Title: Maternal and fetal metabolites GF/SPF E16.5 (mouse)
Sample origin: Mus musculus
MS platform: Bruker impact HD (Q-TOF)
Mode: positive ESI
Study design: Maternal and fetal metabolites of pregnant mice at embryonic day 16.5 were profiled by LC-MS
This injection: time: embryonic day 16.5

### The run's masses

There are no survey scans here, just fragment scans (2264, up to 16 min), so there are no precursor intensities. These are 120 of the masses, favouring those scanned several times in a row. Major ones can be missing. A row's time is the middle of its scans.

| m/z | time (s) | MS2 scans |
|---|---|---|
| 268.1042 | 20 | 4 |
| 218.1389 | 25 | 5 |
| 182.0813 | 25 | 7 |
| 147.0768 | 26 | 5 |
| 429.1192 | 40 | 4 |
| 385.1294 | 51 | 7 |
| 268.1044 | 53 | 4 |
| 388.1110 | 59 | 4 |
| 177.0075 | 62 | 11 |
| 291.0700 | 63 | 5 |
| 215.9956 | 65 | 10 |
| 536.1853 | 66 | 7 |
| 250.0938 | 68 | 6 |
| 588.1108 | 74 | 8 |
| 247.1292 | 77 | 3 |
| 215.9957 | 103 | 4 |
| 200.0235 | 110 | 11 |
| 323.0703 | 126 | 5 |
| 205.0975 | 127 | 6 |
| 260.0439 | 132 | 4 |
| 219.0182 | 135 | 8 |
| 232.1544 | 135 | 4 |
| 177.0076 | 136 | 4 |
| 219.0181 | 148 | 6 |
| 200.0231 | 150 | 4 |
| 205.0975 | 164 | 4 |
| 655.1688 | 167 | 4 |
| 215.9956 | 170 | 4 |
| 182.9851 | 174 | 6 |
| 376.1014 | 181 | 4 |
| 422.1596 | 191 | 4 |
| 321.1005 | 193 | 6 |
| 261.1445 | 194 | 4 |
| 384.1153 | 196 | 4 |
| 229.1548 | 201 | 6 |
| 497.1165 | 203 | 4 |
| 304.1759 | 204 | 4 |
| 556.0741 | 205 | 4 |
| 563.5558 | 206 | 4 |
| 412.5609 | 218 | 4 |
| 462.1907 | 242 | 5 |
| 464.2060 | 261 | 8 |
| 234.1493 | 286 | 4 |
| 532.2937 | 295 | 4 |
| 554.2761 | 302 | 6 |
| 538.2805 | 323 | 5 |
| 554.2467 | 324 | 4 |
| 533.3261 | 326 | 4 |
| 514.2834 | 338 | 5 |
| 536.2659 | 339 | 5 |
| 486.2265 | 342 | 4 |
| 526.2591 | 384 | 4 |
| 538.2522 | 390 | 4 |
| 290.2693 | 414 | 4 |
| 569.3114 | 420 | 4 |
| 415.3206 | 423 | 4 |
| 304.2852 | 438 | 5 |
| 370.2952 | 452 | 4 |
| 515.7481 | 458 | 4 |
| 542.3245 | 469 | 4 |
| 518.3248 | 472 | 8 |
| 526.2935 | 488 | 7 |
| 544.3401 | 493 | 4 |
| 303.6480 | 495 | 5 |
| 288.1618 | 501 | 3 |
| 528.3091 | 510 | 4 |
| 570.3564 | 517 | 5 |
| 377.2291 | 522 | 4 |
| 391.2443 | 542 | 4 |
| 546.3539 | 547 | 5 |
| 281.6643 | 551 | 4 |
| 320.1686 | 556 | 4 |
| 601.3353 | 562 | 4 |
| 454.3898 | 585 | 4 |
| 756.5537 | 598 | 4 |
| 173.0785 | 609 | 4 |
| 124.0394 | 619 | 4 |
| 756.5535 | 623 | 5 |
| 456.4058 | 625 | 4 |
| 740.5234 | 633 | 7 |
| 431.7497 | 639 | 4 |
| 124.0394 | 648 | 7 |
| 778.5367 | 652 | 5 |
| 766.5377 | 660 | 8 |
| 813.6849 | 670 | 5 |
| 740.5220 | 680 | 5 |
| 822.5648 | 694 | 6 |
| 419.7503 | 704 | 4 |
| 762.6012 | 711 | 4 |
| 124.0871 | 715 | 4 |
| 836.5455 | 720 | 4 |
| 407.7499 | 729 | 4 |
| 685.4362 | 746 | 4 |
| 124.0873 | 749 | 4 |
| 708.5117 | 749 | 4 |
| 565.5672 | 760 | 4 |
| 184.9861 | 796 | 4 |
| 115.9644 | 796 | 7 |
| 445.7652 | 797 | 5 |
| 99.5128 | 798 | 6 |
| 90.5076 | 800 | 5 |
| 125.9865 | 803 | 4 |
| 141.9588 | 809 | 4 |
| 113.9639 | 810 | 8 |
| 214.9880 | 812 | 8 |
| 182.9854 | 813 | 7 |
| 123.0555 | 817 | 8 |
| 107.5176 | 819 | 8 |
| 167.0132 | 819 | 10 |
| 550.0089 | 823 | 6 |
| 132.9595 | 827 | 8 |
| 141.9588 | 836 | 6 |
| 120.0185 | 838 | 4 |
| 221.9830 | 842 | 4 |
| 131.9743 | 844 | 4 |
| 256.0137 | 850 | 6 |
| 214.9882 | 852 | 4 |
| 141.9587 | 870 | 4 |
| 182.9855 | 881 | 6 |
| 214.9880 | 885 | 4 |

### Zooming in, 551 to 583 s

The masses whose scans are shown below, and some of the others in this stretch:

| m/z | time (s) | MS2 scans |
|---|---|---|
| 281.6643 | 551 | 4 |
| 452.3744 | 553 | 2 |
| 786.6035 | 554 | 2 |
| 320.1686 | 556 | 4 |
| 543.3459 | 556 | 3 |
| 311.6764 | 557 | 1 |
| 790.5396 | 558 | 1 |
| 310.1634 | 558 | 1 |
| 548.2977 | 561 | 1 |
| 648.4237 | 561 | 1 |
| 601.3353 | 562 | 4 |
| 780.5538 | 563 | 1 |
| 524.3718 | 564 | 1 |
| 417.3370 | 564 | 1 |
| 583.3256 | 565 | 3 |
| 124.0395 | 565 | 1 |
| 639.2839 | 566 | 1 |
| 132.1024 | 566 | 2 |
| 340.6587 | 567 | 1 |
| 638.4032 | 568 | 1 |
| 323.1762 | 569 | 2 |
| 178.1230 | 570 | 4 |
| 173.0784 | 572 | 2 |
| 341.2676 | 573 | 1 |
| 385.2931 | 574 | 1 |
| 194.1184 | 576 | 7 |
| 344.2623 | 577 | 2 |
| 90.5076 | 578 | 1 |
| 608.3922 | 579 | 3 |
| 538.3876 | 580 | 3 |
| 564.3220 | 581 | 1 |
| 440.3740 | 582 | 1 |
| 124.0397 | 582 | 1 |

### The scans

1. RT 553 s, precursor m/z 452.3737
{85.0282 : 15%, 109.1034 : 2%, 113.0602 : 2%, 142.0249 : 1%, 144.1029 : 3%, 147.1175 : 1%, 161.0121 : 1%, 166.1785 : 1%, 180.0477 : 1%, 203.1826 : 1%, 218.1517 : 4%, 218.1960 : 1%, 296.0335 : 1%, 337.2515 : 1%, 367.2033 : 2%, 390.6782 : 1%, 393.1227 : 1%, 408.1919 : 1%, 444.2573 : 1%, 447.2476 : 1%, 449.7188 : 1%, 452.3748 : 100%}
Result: Best ion formula, uncertain: C27H50NO4+. (p = 0.80). Likely class: Fatty Acyls.
Assigned peaks: m/z 85.0282 C4H5O2+; m/z 113.0602 C6H9O2+; m/z 144.1029 C7H14NO2+; m/z 147.1175 C11H15+; m/z 452.3748 C27H50NO4+ precursor

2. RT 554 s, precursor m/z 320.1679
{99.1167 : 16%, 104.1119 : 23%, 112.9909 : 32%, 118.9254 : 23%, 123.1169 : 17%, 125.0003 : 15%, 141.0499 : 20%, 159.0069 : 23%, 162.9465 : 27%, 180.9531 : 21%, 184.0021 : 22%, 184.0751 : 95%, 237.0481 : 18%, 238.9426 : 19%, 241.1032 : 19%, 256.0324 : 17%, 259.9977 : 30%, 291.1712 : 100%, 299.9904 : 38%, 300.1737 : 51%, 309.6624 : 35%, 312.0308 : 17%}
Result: Fragments with one fitting formula: 123.1169 C9H15+, 99.1167 C7H15+.

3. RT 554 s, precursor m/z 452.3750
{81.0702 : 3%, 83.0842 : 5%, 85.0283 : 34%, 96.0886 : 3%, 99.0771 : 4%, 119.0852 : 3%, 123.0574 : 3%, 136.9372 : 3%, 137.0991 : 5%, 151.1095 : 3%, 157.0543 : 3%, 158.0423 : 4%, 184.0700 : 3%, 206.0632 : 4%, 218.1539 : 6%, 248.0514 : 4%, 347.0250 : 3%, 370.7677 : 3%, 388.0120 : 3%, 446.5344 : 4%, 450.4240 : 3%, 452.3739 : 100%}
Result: Best ion formula, uncertain: C27H50NO4+. A better scan would help confirm this. (p = 0.82).
Assigned peaks: m/z 81.0702 C6H9+; m/z 85.0283 C4H5O2+; m/z 119.0852 C9H11+; m/z 218.1539 C14H20NO+; m/z 452.3739 C27H50NO4+ precursor

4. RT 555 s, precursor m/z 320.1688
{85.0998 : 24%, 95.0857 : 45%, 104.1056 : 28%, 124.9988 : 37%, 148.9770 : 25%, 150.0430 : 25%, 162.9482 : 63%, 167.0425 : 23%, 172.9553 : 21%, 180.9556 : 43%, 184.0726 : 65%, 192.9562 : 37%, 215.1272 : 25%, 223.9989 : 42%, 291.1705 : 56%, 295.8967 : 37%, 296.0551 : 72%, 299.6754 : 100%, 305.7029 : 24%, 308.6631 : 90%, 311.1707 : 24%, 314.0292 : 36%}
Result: Fragments with one fitting formula: 95.0857 C7H11+.

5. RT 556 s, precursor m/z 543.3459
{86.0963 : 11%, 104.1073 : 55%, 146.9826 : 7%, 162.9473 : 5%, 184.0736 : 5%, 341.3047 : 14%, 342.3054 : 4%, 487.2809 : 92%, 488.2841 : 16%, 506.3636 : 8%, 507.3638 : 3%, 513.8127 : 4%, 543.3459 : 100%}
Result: Fragments with one fitting formula: 104.1073 C5H14NO+, 86.0963 C5H12N+. Commonly read as 104.1073 (choline), though other structures fit.

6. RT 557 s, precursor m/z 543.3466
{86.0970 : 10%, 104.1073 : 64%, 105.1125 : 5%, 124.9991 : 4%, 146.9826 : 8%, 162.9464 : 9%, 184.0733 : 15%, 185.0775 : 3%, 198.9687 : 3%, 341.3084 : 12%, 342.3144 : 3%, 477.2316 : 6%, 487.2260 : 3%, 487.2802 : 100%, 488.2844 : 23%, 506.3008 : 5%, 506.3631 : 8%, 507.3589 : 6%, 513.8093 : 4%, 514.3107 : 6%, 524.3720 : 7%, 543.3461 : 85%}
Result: Fragments with one fitting formula: 104.1073 C5H14NO+, 86.0970 C5H12N+. Commonly read as 104.1073 (choline), though other structures fit.

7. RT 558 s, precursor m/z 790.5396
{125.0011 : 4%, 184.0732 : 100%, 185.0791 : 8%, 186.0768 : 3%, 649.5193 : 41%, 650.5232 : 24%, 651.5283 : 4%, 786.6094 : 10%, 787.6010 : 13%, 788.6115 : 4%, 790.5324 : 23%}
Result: Composition C45H77NO8P+; not identified further. (p = 1.00). Likely class: Glycerophospholipids.
Assigned peaks: m/z 184.0732 C5H15NO4P+; m/z 649.5193 C43H69O4+; m/z 790.5324 C45H77NO8P+ precursor

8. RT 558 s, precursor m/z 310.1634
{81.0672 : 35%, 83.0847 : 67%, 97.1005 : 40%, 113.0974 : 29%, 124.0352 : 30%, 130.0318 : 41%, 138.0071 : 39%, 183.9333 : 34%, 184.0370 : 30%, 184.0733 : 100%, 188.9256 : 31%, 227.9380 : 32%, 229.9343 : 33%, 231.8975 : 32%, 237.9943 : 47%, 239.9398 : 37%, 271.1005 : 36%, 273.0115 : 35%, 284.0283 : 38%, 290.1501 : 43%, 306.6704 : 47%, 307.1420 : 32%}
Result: Fragments with one fitting formula: 97.1005 C7H13+.

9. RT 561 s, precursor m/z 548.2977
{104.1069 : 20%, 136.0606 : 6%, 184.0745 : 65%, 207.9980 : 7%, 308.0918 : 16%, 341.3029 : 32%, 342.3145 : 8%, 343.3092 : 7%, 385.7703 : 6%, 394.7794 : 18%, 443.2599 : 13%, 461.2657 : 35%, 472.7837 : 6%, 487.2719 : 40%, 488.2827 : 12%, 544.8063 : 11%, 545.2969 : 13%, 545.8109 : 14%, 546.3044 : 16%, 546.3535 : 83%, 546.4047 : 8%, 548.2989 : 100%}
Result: Best ion formula, uncertain: C24H48NNaO9P+.

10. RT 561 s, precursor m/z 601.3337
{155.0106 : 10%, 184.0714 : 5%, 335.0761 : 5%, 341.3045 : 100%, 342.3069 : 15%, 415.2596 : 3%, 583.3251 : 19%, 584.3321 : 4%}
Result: [M+H]+ of LPI 18:0, C27H53O12P. (p = 0.92).
Assigned peaks: m/z 155.0106 C3H8O5P+; m/z 341.3045 C21H41O3+; m/z 583.3251 C27H52O11P+ (loss of H2O)

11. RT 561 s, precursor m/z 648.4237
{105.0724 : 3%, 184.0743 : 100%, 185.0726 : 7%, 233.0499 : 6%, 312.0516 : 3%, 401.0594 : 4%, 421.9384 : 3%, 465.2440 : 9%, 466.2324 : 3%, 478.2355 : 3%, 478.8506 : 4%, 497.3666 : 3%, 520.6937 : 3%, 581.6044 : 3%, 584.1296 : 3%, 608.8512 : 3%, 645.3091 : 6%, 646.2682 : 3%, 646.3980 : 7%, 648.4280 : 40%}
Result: Best ion formula, uncertain: C33H63NO9P+. (p = 0.69). Likely class: Glycerophospholipids.
Assigned peaks: m/z 184.0743 C5H15NO4P+; m/z 648.4280 C33H63NO9P+ precursor

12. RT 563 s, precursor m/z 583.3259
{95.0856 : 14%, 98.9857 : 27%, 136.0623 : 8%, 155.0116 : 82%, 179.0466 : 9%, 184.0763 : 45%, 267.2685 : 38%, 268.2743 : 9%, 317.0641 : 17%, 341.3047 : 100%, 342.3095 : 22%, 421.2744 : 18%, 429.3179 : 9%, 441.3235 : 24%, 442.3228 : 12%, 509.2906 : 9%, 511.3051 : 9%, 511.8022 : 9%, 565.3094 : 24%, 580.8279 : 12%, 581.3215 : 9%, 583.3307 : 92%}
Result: Comes out with scan 10, and together they fit one molecule, C27H53O12P, as [M+H]+ there and [M+H-H2O]+ here. Without that clue: Neutral losses: C6H10O5 to 421.2744. Fragments with one fitting formula: 95.0856 C7H11+.

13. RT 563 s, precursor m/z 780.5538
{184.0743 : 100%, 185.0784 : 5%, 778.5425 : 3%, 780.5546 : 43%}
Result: Best ion formula, uncertain: C42H80NNaO8P+. This ion alone may not settle the call. (p = 0.76)

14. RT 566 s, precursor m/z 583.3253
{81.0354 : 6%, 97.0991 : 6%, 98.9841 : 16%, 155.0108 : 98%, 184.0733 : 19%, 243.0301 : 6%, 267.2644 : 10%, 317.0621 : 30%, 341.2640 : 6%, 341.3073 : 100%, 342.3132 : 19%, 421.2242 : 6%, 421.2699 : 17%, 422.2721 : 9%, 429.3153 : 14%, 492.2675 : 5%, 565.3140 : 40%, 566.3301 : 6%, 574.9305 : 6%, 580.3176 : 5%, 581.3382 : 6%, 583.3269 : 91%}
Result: Appears at about the same time as scan 10, and together they fit one molecule, C27H53O12P, as [M+H]+ there and [M+H-H2O]+ here. That would make the ion C27H52O11P+.
Assigned peaks: m/z 98.9841 H4O4P+; m/z 155.0108 C3H8O5P+; m/z 317.0621 C9H18O10P+; m/z 421.2699 C21H42O6P+; m/z 565.3140 C27H50O10P+ (loss of H2O); m/z 583.3269 C27H52O11P+ precursor

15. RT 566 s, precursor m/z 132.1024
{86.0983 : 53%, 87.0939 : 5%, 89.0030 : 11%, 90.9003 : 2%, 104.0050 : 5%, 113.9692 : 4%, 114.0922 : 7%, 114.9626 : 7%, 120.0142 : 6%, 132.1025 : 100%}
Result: Ion C6H14NO2+, likely [M+H]+ of C6H13NO2; structure open.

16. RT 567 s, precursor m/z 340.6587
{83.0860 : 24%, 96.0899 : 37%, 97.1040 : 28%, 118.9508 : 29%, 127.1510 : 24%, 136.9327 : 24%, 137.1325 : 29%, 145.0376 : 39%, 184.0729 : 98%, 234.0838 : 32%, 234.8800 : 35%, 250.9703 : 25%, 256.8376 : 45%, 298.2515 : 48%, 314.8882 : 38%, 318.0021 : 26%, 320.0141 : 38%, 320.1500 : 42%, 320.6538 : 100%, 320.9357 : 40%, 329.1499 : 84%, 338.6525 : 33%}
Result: Fragments with one fitting formula: 137.1325 C10H17+, 83.0860 C6H11+.

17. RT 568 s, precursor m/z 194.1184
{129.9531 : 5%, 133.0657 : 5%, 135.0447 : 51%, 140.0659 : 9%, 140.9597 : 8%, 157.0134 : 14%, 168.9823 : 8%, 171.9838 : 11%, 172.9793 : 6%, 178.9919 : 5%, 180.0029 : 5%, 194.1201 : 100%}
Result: Neutral losses: C3H9N to 135.0447.

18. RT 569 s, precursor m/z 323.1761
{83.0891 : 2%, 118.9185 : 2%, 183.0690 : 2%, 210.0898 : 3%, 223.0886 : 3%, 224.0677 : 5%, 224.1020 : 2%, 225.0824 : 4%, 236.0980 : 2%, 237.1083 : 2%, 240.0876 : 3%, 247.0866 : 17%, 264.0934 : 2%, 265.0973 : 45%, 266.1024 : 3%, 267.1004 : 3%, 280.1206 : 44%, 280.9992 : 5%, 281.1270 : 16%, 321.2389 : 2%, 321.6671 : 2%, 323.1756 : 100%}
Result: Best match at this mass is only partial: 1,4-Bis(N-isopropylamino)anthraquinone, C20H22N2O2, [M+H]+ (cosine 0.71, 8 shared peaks).

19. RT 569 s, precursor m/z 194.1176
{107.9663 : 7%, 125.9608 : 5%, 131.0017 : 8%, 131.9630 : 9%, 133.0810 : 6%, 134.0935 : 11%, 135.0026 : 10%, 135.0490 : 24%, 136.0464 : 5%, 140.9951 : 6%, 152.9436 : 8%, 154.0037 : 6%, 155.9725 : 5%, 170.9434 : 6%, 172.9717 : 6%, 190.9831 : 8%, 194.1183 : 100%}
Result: Best ion formula, uncertain: C11H16NO2+.

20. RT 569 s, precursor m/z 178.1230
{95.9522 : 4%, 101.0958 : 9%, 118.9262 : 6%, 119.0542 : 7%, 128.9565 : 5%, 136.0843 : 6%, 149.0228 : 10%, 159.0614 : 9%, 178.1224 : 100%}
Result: Best ion formula, uncertain: C11H16NO+.

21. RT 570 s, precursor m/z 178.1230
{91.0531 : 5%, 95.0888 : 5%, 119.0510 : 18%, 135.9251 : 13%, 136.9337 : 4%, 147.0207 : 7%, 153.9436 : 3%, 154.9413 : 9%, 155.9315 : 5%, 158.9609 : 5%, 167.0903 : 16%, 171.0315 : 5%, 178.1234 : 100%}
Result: Composition C11H16NO+; not identified further. A better scan would help confirm this.

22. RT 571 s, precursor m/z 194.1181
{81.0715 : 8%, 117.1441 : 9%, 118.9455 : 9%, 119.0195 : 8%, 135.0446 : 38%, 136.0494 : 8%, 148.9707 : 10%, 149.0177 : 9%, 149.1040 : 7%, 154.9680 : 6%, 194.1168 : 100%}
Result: Best ion formula, uncertain: C11H16NO2+.

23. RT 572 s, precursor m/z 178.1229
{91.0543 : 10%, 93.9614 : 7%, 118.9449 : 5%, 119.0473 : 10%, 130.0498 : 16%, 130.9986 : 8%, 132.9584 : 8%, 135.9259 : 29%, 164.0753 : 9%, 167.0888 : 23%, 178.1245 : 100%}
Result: Fragments with one fitting formula: 91.0543 C7H7+. Commonly read as 91.0543 (benzyl or tropylium), though other structures fit.

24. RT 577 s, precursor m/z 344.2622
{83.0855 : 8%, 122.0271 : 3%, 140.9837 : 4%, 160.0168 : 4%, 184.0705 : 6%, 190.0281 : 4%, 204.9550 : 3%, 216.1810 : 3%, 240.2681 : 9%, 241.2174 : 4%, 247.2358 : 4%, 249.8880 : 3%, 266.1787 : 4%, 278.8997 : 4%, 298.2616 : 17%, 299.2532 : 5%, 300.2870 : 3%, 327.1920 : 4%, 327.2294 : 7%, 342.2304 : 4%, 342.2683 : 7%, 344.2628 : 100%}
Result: Fragments with one fitting formula: 83.0855 C6H11+.

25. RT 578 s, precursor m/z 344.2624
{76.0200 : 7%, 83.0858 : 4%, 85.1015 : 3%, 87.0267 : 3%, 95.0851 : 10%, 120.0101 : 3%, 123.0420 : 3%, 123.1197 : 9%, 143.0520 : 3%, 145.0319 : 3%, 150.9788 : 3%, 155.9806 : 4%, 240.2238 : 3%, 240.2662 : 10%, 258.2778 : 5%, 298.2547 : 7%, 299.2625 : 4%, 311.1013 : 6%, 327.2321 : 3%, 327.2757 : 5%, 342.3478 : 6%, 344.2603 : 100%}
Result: Fragments with one fitting formula: 95.0851 C7H11+, 85.1015 C6H13+, 83.0858 C6H11+.

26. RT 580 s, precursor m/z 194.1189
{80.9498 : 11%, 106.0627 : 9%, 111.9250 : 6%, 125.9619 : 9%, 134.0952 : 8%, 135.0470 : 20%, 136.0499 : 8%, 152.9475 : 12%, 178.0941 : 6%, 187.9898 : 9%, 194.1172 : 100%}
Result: Best ion formula, uncertain: C11H16NO2+. A better scan would help confirm this.

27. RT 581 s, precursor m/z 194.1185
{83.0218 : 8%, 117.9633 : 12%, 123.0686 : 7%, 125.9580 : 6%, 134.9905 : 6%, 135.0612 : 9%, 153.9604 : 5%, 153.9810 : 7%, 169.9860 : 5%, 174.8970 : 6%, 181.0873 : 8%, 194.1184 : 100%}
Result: Best ion formula, uncertain: C11H16NO2+. A better scan would help confirm this.

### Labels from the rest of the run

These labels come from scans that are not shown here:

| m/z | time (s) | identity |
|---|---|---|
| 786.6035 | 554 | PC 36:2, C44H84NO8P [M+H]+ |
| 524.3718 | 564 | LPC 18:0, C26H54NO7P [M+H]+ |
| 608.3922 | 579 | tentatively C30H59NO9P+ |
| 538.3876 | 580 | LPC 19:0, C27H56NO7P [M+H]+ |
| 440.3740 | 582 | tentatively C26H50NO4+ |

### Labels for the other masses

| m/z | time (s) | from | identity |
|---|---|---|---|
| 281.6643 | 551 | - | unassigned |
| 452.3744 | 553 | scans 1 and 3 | tentatively C27H50NO4+ |
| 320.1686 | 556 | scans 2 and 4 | unassigned |
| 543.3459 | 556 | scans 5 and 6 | unassigned |
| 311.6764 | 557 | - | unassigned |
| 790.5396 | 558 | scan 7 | C45H77NO8P+ |
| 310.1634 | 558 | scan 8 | unassigned |
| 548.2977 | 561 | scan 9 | tentatively C24H48NNaO9P+ |
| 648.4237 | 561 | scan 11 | tentatively C33H63NO9P+ |
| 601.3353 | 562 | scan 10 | LPI 18:0, C27H53O12P [M+H]+ |
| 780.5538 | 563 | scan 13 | tentatively C42H80NNaO8P+ |
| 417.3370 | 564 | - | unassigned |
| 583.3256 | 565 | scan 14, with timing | probably [M+H-H2O]+ of the molecule that gives 601.3353 (LPI 18:0) |
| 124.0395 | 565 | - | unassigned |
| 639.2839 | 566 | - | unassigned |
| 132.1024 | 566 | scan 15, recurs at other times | probably C6H13NO2 [M+H]+ (perhaps background, or a peak's tail) |
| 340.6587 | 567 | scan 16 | unassigned |
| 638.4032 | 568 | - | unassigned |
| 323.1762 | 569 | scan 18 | unassigned |
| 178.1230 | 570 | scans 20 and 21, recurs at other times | tentatively C11H16NO+ (perhaps background, or a peak's tail) |
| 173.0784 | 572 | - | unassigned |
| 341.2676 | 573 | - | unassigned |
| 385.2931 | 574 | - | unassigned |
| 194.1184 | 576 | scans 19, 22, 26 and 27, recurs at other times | tentatively C11H16NO2+ (perhaps background, or a peak's tail) |
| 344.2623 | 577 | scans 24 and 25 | unassigned |
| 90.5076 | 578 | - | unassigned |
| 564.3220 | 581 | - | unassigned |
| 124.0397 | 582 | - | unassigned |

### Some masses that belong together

- At 562 s, 2 masses probably come from one molecule, LPI 18:0 (C27H53O12P): 601.3353 [M+H]+ and 583.3256 [M+H-H2O]+.